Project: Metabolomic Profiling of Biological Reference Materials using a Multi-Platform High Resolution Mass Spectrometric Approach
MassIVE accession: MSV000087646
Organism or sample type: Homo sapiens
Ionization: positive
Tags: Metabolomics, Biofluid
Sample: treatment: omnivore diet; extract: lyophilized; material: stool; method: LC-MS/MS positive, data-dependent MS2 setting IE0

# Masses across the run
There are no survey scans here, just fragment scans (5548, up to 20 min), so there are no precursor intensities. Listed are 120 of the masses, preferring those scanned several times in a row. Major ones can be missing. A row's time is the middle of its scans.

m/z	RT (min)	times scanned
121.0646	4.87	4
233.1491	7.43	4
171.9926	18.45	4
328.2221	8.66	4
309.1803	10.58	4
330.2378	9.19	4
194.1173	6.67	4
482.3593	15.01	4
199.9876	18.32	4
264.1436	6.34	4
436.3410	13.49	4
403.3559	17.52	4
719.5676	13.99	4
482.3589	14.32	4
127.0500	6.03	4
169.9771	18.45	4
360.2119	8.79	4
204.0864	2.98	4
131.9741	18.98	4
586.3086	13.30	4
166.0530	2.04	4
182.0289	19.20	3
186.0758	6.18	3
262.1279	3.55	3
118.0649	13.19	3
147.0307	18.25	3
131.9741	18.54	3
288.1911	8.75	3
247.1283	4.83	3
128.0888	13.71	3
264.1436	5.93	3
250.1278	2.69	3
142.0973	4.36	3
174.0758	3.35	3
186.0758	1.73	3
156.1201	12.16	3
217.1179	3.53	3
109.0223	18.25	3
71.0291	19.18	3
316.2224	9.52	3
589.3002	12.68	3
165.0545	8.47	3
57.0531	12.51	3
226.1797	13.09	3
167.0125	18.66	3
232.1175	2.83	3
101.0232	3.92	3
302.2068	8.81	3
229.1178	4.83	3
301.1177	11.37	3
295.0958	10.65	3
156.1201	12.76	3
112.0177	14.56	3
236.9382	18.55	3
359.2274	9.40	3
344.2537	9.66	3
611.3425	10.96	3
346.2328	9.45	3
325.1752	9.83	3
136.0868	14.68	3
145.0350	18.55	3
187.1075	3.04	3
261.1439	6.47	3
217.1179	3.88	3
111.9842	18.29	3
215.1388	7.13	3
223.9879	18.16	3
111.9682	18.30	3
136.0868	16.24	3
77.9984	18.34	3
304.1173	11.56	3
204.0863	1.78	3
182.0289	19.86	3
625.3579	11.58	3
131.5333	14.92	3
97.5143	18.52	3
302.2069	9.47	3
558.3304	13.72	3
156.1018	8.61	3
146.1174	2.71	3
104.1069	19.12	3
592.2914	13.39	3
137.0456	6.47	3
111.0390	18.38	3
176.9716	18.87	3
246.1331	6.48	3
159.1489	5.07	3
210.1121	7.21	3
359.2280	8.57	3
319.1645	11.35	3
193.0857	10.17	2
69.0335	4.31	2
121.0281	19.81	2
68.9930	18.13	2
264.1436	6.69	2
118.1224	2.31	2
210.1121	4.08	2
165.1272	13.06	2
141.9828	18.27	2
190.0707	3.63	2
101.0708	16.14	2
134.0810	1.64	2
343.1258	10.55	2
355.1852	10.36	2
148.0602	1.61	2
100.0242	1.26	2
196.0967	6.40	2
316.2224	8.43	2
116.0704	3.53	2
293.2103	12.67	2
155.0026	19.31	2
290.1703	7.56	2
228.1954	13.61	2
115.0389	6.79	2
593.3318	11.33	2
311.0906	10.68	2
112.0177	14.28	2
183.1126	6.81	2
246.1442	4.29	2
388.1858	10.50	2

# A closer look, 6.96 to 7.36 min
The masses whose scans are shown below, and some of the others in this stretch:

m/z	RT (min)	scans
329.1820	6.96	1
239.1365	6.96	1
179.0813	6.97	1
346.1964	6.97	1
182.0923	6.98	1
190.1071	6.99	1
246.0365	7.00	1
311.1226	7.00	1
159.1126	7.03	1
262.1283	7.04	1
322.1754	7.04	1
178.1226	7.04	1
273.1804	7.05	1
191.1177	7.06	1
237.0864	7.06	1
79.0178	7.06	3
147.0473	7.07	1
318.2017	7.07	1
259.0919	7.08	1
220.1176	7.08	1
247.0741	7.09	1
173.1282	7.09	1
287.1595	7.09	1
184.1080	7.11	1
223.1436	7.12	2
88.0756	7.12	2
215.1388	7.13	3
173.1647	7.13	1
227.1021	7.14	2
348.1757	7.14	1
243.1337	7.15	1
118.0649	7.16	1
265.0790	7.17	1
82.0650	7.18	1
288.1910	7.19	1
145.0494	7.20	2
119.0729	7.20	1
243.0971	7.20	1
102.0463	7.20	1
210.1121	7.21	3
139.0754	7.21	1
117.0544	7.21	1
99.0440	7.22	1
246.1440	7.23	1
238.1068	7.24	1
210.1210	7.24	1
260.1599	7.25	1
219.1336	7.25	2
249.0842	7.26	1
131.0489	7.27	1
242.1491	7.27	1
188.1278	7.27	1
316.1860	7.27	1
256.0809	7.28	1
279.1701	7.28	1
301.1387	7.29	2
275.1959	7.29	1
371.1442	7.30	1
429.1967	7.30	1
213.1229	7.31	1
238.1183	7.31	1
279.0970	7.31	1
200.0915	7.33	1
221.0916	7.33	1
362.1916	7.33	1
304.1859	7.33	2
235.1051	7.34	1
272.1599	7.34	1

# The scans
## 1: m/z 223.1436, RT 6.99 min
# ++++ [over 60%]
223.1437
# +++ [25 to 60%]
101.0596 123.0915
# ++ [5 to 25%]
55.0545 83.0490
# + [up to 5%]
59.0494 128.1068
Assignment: Ion formula probably C12H19N2O2+. (p = 0.84).
Peak formulas, by exact mass:
  55.0545 C4H7+
  83.0490 C5H7O+
  101.0596 C5H9O2+
  123.0915 C7H11N2+
  223.1437 C12H19N2O2+ precursor

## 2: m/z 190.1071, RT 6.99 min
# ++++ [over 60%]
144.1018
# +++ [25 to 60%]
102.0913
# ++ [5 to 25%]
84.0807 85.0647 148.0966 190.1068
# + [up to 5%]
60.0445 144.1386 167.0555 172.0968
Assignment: Ion formula C8H16NO4+; adduct and structure open. (p = 1.00).
Peak formulas, by exact mass:
  84.0807 C5H10N+
  85.0647 C5H9O+
  102.0913 C5H12NO+ (C3H4O3 lost)
  144.1018 C7H14NO2+ (CH2O2 lost)
  148.0966 C6H14NO3+ (C2H2O lost)
  172.0968 C8H14NO3+ (H2O lost)
  190.1068 C8H16NO4+ precursor

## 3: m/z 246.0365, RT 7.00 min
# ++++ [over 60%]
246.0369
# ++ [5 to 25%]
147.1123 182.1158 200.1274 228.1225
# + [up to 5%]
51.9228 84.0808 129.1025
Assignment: Ion formula probably C10H9NNaO5+. This ion alone may not settle the call.

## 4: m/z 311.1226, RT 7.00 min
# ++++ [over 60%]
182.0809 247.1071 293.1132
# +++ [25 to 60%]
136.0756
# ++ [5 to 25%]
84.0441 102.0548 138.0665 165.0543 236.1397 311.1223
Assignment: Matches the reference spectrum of alpha-Glutamyl-Tyrosine. Formula C14H18N2O6, ion [M+H]+, structure NC(CCC(=O)O)C(O)=NC(Cc1ccc(O)cc1)C(=O)O. Stereochemistry is not determined. Class: Carboxylic acids and derivatives.
Peak formulas, by exact mass:
  84.0441 C4H6NO+
  102.0548 C4H8NO2+ (piece *C(N)CCC(=O)O)
  136.0756 C8H10NO+ tyrosine immonium
  165.0543 C9H9O3+ (piece *C(Cc1ccc(O)cc1)C(=O)O)
  182.0809 C9H12NO3+
  247.1071 C13H15N2O3+ (CH2O2 + H2O lost)
  293.1132 C14H17N2O5+ (H2O lost)
  311.1223 C14H19N2O6+ precursor

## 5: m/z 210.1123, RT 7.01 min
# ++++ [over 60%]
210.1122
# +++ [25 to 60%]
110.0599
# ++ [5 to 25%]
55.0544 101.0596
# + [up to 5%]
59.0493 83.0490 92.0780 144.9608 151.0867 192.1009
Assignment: Ion formula C11H16NO3+; adduct and structure open. (p = 0.99).
Peak formulas, by exact mass:
  55.0544 C4H7+
  83.0490 C5H7O+
  101.0596 C5H9O2+
  110.0599 C6H8NO+
  192.1009 C11H14NO2+ (H2O lost)
  210.1122 C11H16NO3+ precursor

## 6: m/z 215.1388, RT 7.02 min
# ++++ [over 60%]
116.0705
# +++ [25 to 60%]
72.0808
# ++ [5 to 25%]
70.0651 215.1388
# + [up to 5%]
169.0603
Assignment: [M+H]+, C10H18N2O3, CC(C)C(N)C(=O)N1CCCC1C(=O)O, Valylproline [level 2] No standard was run, so an isomer is possible. Compound class: Organic acids and derivatives > Carboxylic acids and derivatives.
Peak formulas, by exact mass:
  70.0651 C4H8N+ pyrrolinium (proline/pyrrolidine immonium)
  72.0808 C4H10N+ valine immonium
  116.0705 C5H10NO2+ (piece *N1CCCC1C(=O)O)
  215.1388 C10H19N2O3+ precursor

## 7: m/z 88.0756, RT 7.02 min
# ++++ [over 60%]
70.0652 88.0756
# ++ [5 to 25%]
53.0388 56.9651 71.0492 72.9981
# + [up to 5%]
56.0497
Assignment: Likely formula C4H9NO ([M+H]+, ion C4H10NO+). (p = 0.96).
Peak formulas, by exact mass:
  53.0388 C4H5+ (H2O + NH3 lost)
  70.0652 C4H8N+ (H2O lost)
  71.0492 C4H7O+ (NH3 lost)
  88.0756 C4H10NO+ precursor
Structure candidates for C4H9NO [M+H]+, most likely first:
  3-iminobutan-2-ol, CC(=N)C(C)O (0.10)
  4-iminobutan-2-ol, CC(O)CC=N (0.08)
  4-iminobutan-1-ol, N=CCCCO (0.05)
  none of these (0.77)

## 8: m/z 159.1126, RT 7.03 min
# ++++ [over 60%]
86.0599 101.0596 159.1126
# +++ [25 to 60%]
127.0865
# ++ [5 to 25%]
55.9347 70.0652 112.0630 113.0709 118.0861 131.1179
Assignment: Likely formula C7H14N2O2 ([M+H]+, ion C7H15N2O2+). (p = 0.85).
Peak formulas, by exact mass:
  70.0652 C4H8N+ (C3H7NO2 lost)
  86.0599 C4H8NO+ (C3H7NO lost)
  101.0596 C5H9O2+ (C2H6N2 lost)
  113.0709 C5H9N2O+ (C2H6O lost)
  118.0861 C5H12NO2+ (C2H3N lost)
  127.0865 C6H11N2O+ (CH4O lost)
  131.1179 C6H15N2O+ (CO lost)
  159.1126 C7H15N2O2+ precursor

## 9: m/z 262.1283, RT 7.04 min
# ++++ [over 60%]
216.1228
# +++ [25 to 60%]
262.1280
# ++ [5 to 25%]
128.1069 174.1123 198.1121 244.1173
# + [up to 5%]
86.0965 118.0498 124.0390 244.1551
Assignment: Likely formula C11H19NO6 ([M+H]+, ion C11H20NO6+). (p = 0.99). Class: Carboxylic acids and derivatives.
Peak formulas, by exact mass:
  128.1069 C7H14NO+
  174.1123 C8H16NO3+ (C3H4O3 lost)
  198.1121 C10H16NO3+ (CH2O2 + H2O lost)
  216.1228 C10H18NO4+ (CH2O2 lost)
  244.1173 C11H18NO5+ (H2O lost)
  262.1280 C11H20NO6+ precursor

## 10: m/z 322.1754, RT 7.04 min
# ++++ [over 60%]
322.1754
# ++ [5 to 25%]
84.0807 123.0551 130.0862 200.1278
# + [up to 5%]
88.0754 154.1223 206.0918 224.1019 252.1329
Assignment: Ion C16H24N3O4+; neutral C16H23N3O4, RDBE 7; structure open.
Peak formulas, by exact mass:
  84.0807 C5H10N+
  88.0754 C4H10NO+
  123.0551 C6H7N2O+
  130.0862 C6H12NO2+
  154.1223 C9H16NO+
  200.1278 C10H18NO3+
  206.0918 C10H12N3O2+
  224.1019 C10H14N3O3+ (C6H10O lost)
  322.1754 C16H24N3O4+ precursor

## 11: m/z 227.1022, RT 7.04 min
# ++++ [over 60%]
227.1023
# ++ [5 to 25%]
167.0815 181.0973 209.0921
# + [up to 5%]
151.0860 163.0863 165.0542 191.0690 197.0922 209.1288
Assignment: Likely formula C10H14N2O4 ([M+H]+, ion C10H15N2O4+). (p = 0.73).
Peak formulas, by exact mass:
  151.0860 C8H11N2O+ (C2H4O3 lost)
  163.0863 C9H11N2O+ (CH2O2 + H2O lost)
  165.0542 C9H9O3+ (CH6N2O lost)
  167.0815 C8H11N2O2+ (C2H4O2 lost)
  181.0973 C9H13N2O2+ (CH2O2 lost)
  197.0922 C9H13N2O3+ (CH2O lost)
  209.0921 C10H13N2O3+ (H2O lost)
  227.1023 C10H15N2O4+ precursor

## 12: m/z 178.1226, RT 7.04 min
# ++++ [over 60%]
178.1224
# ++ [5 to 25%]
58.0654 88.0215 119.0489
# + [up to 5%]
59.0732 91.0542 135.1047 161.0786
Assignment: Ion formula C11H16NO+; adduct and structure open. (p = 1.00).
Peak formulas, by exact mass:
  58.0654 C3H8N+
  91.0542 C7H7+ (C4H9NO lost)
  119.0489 C8H7O+ (C3H9N lost)
  178.1224 C11H16NO+ precursor
Structure candidates for C11H16NO [M]+, most likely first:
  (3-formylphenyl)methyl-trimethylazanium, C[N+](C)(C)Cc1cccc(C=O)c1 (0.34)
  (2-formylphenyl)methyl-trimethylazanium, C[N+](C)(C)Cc1ccccc1C=O (0.27)
  trimethyl(phenacyl)azanium, C[N+](C)(C)CC(=O)c1ccccc1 (0.16)
  (4-formylphenyl)methyl-trimethylazanium, C[N+](C)(C)Cc1ccc(C=O)cc1 (0.04)
  none of these (0.19)

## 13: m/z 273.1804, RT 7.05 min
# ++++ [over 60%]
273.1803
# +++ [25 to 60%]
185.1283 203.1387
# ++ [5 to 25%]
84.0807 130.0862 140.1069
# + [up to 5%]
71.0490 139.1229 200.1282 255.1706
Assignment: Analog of C4:0 N-Acyl Lysine (CCCC(=O)NCCCCC(N)C(=O)O); mass difference +56.0262, +C3H4O. Formula C13H24N2O4, [M+H]+. The link is tentative.
Peak formulas, by exact mass:
  71.0490 C4H7O+
  84.0807 C5H10N+
  130.0862 C6H12NO2+
  140.1069 C8H14NO+
  185.1283 C9H17N2O2+ (C4H8O2 lost)
  200.1282 C10H18NO3+ (C3H7NO lost)
  203.1387 C9H19N2O3+ (C4H6O lost)
  255.1706 C13H23N2O3+ (H2O lost)
  273.1803 C13H25N2O4+ precursor

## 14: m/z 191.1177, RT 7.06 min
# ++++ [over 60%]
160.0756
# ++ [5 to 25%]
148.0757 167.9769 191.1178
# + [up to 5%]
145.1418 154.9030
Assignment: Likely formula C11H14N2O ([M+H]+, ion C11H15N2O+). (p = 0.92). Class: Indoles and derivatives.
Peak formulas, by exact mass:
  148.0757 C9H10NO+ (C2H5N lost)
  160.0756 C10H10NO+ (CH5N lost)
  191.1178 C11H15N2O+ precursor
Structure candidates for C11H14N2O [M+H]+, most likely first:
  alline, CN1CCC2(O)c3ccccc3NC12 (0.37)
  N-Methylserotonin, CNCCc1c[nH]c2ccc(O)cc12 (0.11)
  Norpsilocin, CNCCc1c[nH]c2cccc(O)c12 (0.06)
  none of these (0.46)

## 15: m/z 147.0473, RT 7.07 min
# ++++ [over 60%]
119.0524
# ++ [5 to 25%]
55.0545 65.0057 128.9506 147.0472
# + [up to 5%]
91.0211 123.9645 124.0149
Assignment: Ion formula C6H11O2S+; adduct and structure open. (p = 0.99).
Peak formulas, by exact mass:
  55.0545 C4H7+ (C2H4O2S lost)
  65.0057 CH5OS+ (C5H6O lost)
  119.0524 C5H11OS+ (CO lost)
  147.0472 C6H11O2S+ precursor

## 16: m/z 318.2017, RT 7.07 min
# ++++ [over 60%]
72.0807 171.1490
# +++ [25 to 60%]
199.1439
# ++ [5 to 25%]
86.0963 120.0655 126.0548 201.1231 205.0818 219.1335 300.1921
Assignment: Likely formula C14H27N3O5 ([M+H]+, ion C14H28N3O5+). (p = 0.96).
Peak formulas, by exact mass:
  72.0807 C4H10N+
  86.0963 C5H12N+
  120.0655 C4H10NO3+
  126.0548 C6H8NO2+
  171.1490 C9H19N2O+
  199.1439 C10H19N2O2+
  201.1231 C9H17N2O3+
  205.0818 C7H13N2O5+
  219.1335 C9H19N2O4+ (C5H9NO lost)
  300.1921 C14H26N3O4+ (H2O lost)

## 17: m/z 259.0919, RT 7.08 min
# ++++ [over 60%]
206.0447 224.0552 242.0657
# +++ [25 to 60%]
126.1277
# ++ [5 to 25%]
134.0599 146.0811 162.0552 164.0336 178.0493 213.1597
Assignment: Ion formula C10H15N2O6+; adduct and structure open. (p = 1.00).
Peak formulas, by exact mass:
  134.0599 C8H8NO+
  146.0811 C6H12NO3+
  162.0552 C9H8NO2+
  164.0336 C8H6NO3+
  178.0493 C9H8NO3+
  206.0447 C10H8NO4+ (2 H2O + NH3 lost)
  224.0552 C10H10NO5+ (H2O + NH3 lost)
  242.0657 C10H12NO6+ (NH3 lost)
Structure candidates for C10H11NO6 [M+NH4]+, most likely first:
  O=C(O)c1cccc(O)c1NC(CO)C(=O)O (in silico) (0.16)
  none of these (0.84)

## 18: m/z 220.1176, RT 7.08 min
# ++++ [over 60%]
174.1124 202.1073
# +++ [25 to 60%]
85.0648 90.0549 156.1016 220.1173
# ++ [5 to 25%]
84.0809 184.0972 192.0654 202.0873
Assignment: Likely formula C9H17NO5 ([M+H]+, ion C9H18NO5+). (p = 0.96). Class: Carboxylic acids and derivatives.
Peak formulas, by exact mass:
  84.0809 C5H10N+
  85.0648 C5H9O+
  90.0549 C3H8NO2+
  156.1016 C8H14NO2+ (CH2O2 + H2O lost)
  174.1124 C8H16NO3+ (CH2O2 lost)
  184.0972 C9H14NO3+ (2 H2O lost)
  202.1073 C9H16NO4+ (H2O lost)
  220.1173 C9H18NO5+ precursor

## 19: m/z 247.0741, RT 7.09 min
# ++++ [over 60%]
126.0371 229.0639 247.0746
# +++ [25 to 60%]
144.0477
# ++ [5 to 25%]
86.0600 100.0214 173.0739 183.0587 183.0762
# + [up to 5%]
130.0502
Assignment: Ion formula probably C9H15N2O4S+. (p = 0.79). Class: Carboxylic acids and derivatives.
Peak formulas, by exact mass:
  86.0600 C4H8NO+
  100.0214 C4H6NS+
  126.0371 C6H8NS+
  130.0502 C5H8NO3+
  144.0477 C6H10NOS+
  173.0739 C7H13N2OS+ (C2H2O3 lost)
  183.0587 C8H11N2OS+ (CH2O2 + H2O lost)
  183.0762 C8H11N2O3+ (CH4OS lost)
  229.0639 C9H13N2O3S+ (H2O lost)
  247.0746 C9H15N2O4S+ precursor

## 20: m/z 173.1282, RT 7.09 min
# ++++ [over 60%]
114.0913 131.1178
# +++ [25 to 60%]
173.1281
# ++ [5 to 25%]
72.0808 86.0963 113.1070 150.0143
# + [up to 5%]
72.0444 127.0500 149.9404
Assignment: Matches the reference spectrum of N-(4-acetamidobutyl)acetamide. Formula C8H16N2O2, ion [M+H]+, structure CC(=O)NCCCCNC(C)=O. Class: Organic acids and derivatives > Carboxylic acids and derivatives.
Peak formulas, by exact mass:
  72.0444 C3H6NO+
  72.0808 C4H10N+
  113.1070 C6H13N2+ (C2H4O2 lost)
  114.0913 C6H12NO+ (piece *CCCCNC(C)=O)
  131.1178 C6H15N2O+ (C2H2O lost)
  173.1281 C8H17N2O2+ precursor

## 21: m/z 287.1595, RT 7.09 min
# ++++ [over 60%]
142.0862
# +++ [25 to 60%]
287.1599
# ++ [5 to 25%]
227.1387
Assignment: Likely formula C13H22N2O5 ([M+H]+, ion C13H23N2O5+). (p = 0.99). Class: Carboxylic acids and derivatives.
Peak formulas, by exact mass:
  142.0862 C7H12NO2+
  227.1387 C11H19N2O3+ (C2H4O2 lost)
  287.1599 C13H23N2O5+ precursor

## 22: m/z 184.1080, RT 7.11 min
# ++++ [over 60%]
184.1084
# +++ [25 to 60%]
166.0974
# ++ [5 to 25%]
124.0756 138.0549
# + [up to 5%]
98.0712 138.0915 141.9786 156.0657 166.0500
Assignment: Likely formula C8H13N3O2 ([M+H]+, ion C8H14N3O2+). (p = 0.72).
Peak formulas, by exact mass:
  98.0712 C4H8N3+ (C4H6O2 lost)
  124.0756 C7H10NO+ (CH4N2O lost)
  138.0549 C7H8NO2+ (CH6N2 lost)
  166.0974 C8H12N3O+ (H2O lost)
  184.1084 C8H14N3O2+ precursor

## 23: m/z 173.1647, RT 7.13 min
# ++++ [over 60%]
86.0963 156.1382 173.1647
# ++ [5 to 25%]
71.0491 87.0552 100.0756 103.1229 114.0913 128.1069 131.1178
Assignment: Likely formula C9H20N2O ([M+H]+, ion C9H21N2O+). (p = 0.98). Class: Carboximidic acids and derivatives.
Peak formulas, by exact mass:
  71.0491 C4H7O+
  86.0963 C5H12N+ (C4H9NO lost)
  87.0552 C3H7N2O+ (C6H14 lost)
  100.0756 C5H10NO+ (C4H11N lost)
  103.1229 C5H15N2+ (C4H6O lost)
  114.0913 C6H12NO+ (C3H9N lost)
  128.1069 C7H14NO+ (C2H7N lost)
  131.1178 C6H15N2O+ (C3H6 lost)
  156.1382 C9H18NO+ (NH3 lost)
  173.1647 C9H21N2O+ precursor
Structure candidates for C9H20N2O [M+H]+, most likely first:
  N-(5-aminopentyl)butanamide, CCCC(=O)NCCCCCN (in silico) (0.11)
  N-(5-aminopentyl)-2-methylpropanamide, CC(C)C(=O)NCCCCCN (0.05)
  none of these (0.84)

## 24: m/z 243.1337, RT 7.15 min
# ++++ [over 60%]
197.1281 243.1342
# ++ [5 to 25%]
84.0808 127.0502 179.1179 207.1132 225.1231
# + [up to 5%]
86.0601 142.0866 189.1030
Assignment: Ion formula C11H19N2O4+; adduct and structure open. (p = 0.99). Class: Carboxylic acids and derivatives.
Peak formulas, by exact mass:
  84.0808 C5H10N+
  86.0601 C4H8NO+
  127.0502 C5H7N2O2+
  142.0866 C7H12NO2+
  179.1179 C10H15N2O+ (CH2O2 + H2O lost)
  197.1281 C10H17N2O2+ (CH2O2 lost)
  207.1132 C11H15N2O2+ (2 H2O lost)
  225.1231 C11H17N2O3+ (H2O lost)
  243.1342 C11H19N2O4+ precursor
Structure candidates for C11H18N2O4 [M+H]+, most likely first:
  O=C(NC1(C(=O)O)CCCC1)C1CC(O)CN1 (0.20)
  Bicycloamid, CCCC1C(O)=NC2CCC(O)=NC2(O)C1O (0.03)
  none of these (0.77)

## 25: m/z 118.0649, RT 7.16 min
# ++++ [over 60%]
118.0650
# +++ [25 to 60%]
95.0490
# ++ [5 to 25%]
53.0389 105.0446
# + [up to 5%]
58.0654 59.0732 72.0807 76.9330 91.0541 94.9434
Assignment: Ion formula C8H8N+; adduct and structure open.

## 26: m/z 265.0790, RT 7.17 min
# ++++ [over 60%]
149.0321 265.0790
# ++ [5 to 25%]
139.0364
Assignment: Likely Thymidine, Cc1cn(C2CC(O)C(CO)O2)c(=O)[nH]c1=O (C10H14N2O5, [M+Na]+). (p = 0.76). Class: Pyrimidine nucleosides.
Peak formulas, by exact mass:
  139.0364 C5H8NaO3+
  149.0321 C5H6N2NaO2+
  265.0790 C10H14N2NaO5+ precursor
Structure candidates for C10H14N2O5 [M+Na]+, most likely first:
  Thymidine, Cc1cn(C2CC(O)C(CO)O2)c(=O)[nH]c1=O (0.76)
  none of these (0.24)

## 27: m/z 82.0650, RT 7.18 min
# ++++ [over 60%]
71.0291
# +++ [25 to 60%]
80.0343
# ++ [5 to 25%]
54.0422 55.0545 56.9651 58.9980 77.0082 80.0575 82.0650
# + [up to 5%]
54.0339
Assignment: Ion formula C5H8N+; adduct and structure open. This ion alone may not settle the call. Some main peaks are unassigned, so the spectrum may be mixed.

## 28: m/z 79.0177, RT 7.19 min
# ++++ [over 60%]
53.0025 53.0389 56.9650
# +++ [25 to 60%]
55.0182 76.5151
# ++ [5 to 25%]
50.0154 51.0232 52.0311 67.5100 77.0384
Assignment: Ion formula C5H3O+; adduct and structure open. May be an in-source fragment.

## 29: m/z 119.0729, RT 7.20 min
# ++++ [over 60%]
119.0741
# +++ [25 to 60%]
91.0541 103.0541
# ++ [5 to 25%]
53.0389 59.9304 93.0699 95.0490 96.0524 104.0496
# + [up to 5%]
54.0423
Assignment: Fragments with one fitting formula: 104.0496 C7H6N+, 103.0541 C8H7+, 91.0541 C7H7+, 53.0389 C4H5+.

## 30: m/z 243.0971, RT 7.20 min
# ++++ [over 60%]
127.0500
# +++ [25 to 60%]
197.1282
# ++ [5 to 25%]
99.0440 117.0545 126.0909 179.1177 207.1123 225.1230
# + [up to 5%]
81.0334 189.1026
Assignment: Elutes with scan 26, and the two masses fit one molecule, C10H14N2O5, as [M+Na]+ there and [M+H]+ here. Likely Thymidine, Cc1cn(C2CC(O)C(CO)O2)c(=O)[nH]c1=O (C10H14N2O5, [M+H]+). (p = 0.80). Class: Pyrimidine nucleosides.
Peak formulas, by exact mass:
  99.0440 C5H7O2+
  117.0545 C5H9O3+ (piece *C1CC(O)C(CO)O1)
  126.0909 C7H12NO+
  127.0500 C5H7N2O2+ (piece *n1cc(C)c(=O)[nH]c1=O)
Structure candidates for C10H14N2O5 [M+H]+, most likely first:
  Thymidine, Cc1cn(C2CC(O)C(CO)O2)c(=O)[nH]c1=O (0.80)
  CC=C1C(=O)NC(=O)N1C1CC(O)C(CO)O1 (0.04)
  none of these (0.16)

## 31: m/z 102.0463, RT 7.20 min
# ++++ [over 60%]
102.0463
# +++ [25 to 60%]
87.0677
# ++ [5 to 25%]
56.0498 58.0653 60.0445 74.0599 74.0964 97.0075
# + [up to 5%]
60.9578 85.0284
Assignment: Not annotated.

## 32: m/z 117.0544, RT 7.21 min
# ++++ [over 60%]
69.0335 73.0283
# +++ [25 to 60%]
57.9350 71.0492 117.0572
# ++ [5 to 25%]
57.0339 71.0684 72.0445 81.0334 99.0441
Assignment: Likely formula C5H8O3 ([M+H]+, ion C5H9O3+). (p = 0.74).
Peak formulas, by exact mass:
  57.0339 C3H5O+ (C2H4O2 lost)
  69.0335 C4H5O+ (CH4O2 lost)
  71.0492 C4H7O+ (CH2O2 lost)
  73.0283 C3H5O2+ (C2H4O lost)
  81.0334 C5H5O+ (2 H2O lost)
  99.0441 C5H7O2+ (H2O lost)

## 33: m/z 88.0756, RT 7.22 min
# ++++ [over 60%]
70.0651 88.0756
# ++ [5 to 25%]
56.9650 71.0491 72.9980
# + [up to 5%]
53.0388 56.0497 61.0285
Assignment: Ion formula C4H10NO+; adduct and structure open. May be an in-source fragment. (p = 1.00).
Peak formulas, by exact mass:
  53.0388 C4H5+ (H2O + NH3 lost)
  70.0651 C4H8N+ (H2O lost)
  71.0491 C4H7O+ (NH3 lost)
  88.0756 C4H10NO+ precursor

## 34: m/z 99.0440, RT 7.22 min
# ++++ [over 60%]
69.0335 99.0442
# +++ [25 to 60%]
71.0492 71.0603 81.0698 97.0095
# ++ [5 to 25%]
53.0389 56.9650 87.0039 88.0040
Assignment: Ion formula C5H7O2+; adduct and structure open. May be an in-source fragment.

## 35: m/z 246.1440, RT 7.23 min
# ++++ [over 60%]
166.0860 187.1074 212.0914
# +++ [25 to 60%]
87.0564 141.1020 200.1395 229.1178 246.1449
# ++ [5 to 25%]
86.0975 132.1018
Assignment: Likely formula C10H19N3O4 ([M+H]+, ion C10H20N3O4+). (p = 0.98). Class: Carboxylic acids and derivatives.
Peak formulas, by exact mass:
  132.1018 C6H14NO2+
  141.1020 C7H13N2O+
  166.0860 C9H12NO2+
  187.1074 C8H15N2O3+ (C2H5NO lost)
  200.1395 C9H18N3O2+ (CH2O2 lost)
  229.1178 C10H17N2O4+ (NH3 lost)
  246.1449 C10H20N3O4+ precursor
Structure candidates for C10H19N3O4 [M+H]+, most likely first:
  Asparaginyl-Isoleucine, CCC(C)C(NC(=O)C(N)CC(N)=O)C(=O)O (0.18)
  Asn-Leu, CC(C)CC(NC(=O)C(N)CC(N)=O)C(=O)O (0.04)
  none of these (0.78)

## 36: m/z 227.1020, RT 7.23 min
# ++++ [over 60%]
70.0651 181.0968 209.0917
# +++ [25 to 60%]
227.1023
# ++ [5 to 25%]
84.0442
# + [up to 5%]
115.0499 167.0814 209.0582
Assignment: Ion formula C10H15N2O4+; adduct and structure open. (p = 1.00). Class: Carboxylic acids and derivatives.
Peak formulas, by exact mass:
  70.0651 C4H8N+
  84.0442 C4H6NO+
  115.0499 C4H7N2O2+
  181.0968 C9H13N2O2+ (CH2O2 lost)
  209.0917 C10H13N2O3+ (H2O lost)
  227.1023 C10H15N2O4+ precursor

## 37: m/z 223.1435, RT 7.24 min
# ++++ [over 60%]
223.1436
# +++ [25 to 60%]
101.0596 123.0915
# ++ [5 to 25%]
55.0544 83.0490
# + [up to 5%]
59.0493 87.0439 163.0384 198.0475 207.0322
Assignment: Ion formula probably C12H19N2O2+. (p = 0.84).
Peak formulas, by exact mass:
  55.0544 C4H7+
  83.0490 C5H7O+
  87.0439 C4H7O2+
  101.0596 C5H9O2+
  123.0915 C7H11N2+
  223.1436 C12H19N2O2+ precursor

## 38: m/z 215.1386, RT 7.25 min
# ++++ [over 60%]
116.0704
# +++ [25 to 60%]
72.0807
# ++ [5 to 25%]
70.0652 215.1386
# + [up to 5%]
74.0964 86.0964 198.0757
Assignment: C10H18N2O3, seen as [M+H]+. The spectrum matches Valylproline, CC(C)C(N)C(=O)N1CCCC1C(=O)O (MSI level 2). Stereochemistry is not determined. Compound class: Organic acids and derivatives / Carboxylic acids and derivatives.
Peak formulas, by exact mass:
  70.0652 C4H8N+ pyrrolinium (proline/pyrrolidine immonium)
  72.0807 C4H10N+ valine immonium
  86.0964 C5H12N+
  116.0704 C5H10NO2+ (piece *N1CCCC1C(=O)O)
  215.1386 C10H19N2O3+ precursor

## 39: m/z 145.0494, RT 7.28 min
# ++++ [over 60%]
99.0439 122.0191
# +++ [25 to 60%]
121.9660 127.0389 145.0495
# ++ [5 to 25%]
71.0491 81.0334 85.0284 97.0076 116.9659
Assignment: Ion formula C6H9O4+; adduct and structure open.

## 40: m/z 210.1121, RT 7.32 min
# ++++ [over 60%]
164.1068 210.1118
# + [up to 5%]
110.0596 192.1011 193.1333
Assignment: Likely formula C11H15NO3 ([M+H]+, ion C11H16NO3+). (p = 0.98). Class: Carboxylic acids and derivatives.
Peak formulas, by exact mass:
  110.0596 C6H8NO+
  164.1068 C10H14NO+ (CH2O2 lost)
  210.1118 C11H16NO3+ precursor
Structure candidates for C11H15NO3 [M+H]+, most likely first:
  2-(2-hydroxyethylamino)-3-phenylpropanoic acid, O=C(O)C(Cc1ccccc1)NCCO (0.26)
  2-(2-hydroxyanilino)-3-methylbutanoic acid, CC(C)C(Nc1ccccc1O)C(=O)O (0.04)
  none of these (0.70)

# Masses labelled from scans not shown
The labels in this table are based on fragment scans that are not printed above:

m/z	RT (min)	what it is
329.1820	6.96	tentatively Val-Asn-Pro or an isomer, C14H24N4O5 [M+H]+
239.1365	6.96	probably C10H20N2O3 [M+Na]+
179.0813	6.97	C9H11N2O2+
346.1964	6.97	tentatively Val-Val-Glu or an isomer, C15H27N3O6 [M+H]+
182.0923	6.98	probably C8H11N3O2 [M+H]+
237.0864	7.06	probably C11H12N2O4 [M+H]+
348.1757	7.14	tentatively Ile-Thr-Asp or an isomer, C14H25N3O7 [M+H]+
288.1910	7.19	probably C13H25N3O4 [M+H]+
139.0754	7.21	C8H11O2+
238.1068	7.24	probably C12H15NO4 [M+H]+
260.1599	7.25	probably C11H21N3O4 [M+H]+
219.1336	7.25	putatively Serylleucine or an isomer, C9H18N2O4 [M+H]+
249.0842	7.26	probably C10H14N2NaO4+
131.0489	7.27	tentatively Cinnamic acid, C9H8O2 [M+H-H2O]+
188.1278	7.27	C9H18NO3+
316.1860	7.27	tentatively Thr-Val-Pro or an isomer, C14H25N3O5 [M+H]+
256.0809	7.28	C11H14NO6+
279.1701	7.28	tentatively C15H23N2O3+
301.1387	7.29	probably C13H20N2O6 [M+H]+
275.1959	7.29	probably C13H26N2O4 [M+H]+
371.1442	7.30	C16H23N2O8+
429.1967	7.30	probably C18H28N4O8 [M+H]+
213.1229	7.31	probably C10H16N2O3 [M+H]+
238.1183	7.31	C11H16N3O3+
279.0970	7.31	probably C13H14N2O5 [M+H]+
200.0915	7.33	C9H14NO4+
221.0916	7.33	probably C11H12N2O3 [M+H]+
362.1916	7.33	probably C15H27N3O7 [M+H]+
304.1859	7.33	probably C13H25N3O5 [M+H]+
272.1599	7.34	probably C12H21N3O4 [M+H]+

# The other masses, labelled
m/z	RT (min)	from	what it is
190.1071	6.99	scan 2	C8H16NO4+
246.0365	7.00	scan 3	tentatively C10H9NNaO5+
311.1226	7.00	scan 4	putatively alpha-Glutamyl-Tyrosine, C14H18N2O6 [M+H]+
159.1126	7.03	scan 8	probably C7H14N2O2 [M+H]+
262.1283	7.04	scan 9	probably C11H19NO6 [M+H]+
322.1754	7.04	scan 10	C16H24N3O4+
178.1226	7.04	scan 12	C11H16NO+
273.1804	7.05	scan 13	probably C13H24N2O4 [M+H]+
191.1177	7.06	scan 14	probably C11H14N2O [M+H]+
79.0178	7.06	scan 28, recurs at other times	probably C5H3O+ (perhaps background, or a peak's tail)
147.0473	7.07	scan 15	C6H11O2S+
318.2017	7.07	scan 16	probably C14H27N3O5 [M+H]+
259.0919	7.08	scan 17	C10H15N2O6+
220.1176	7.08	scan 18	probably C9H17NO5 [M+H]+
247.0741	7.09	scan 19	tentatively C9H15N2O4S+
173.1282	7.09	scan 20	putatively N-(4-acetamidobutyl)acetamide, C8H16N2O2 [M+H]+
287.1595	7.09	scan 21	probably C13H22N2O5 [M+H]+
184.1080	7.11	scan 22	probably C8H13N3O2 [M+H]+
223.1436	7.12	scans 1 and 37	tentatively C12H19N2O2+
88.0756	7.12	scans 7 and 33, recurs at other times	probably C4H9NO [M+H]+ (perhaps background, or a peak's tail)
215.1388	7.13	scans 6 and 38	putatively Valylproline, C10H18N2O3 [M+H]+
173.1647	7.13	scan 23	probably C9H20N2O [M+H]+
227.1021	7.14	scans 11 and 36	probably C10H14N2O4 [M+H]+
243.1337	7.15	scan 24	C11H19N2O4+
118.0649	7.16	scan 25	probably C8H8N+
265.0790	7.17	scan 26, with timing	probably [M+Na]+ of the molecule that gives 243.0971 (likely Thymidine)
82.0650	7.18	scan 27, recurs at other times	probably C5H8N+ (the spectrum may be mixed) (perhaps background, or a peak's tail)
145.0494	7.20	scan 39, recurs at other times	probably C6H9O4+ (perhaps background, or a peak's tail)
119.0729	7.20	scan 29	unlabelled
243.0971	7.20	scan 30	likely Thymidine, C10H14N2O5 [M+H]+
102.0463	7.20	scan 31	unlabelled
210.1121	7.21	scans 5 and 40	probably C11H15NO3 [M+H]+
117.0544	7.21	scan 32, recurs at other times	probably C5H8O3 [M+H]+ (perhaps background, or a peak's tail)
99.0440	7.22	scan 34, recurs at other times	probably C5H7O2+ (perhaps background, or a peak's tail)
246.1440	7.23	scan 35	probably C10H19N3O4 [M+H]+
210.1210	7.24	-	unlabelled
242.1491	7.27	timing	probably [M+H-H2O]+ of the molecule that gives 260.1599 (C11H21N3O4)
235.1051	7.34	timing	probably [M+Na]+ of the molecule that gives 213.1229 (C10H16N2O3)

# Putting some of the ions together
- At 7.20 min, 2 masses probably come from one molecule, likely Thymidine (C10H14N2O5): 243.0971 [M+H]+ and 265.0790 [M+Na]+.
- At 7.25 min, 2 masses probably come from one molecule, C11H21N3O4: 260.1599 [M+H]+ and 242.1491 [M+H-H2O]+.
- At 7.31 min, 2 masses probably come from one molecule, C10H16N2O3: 213.1229 [M+H]+ and 235.1051 [M+Na]+.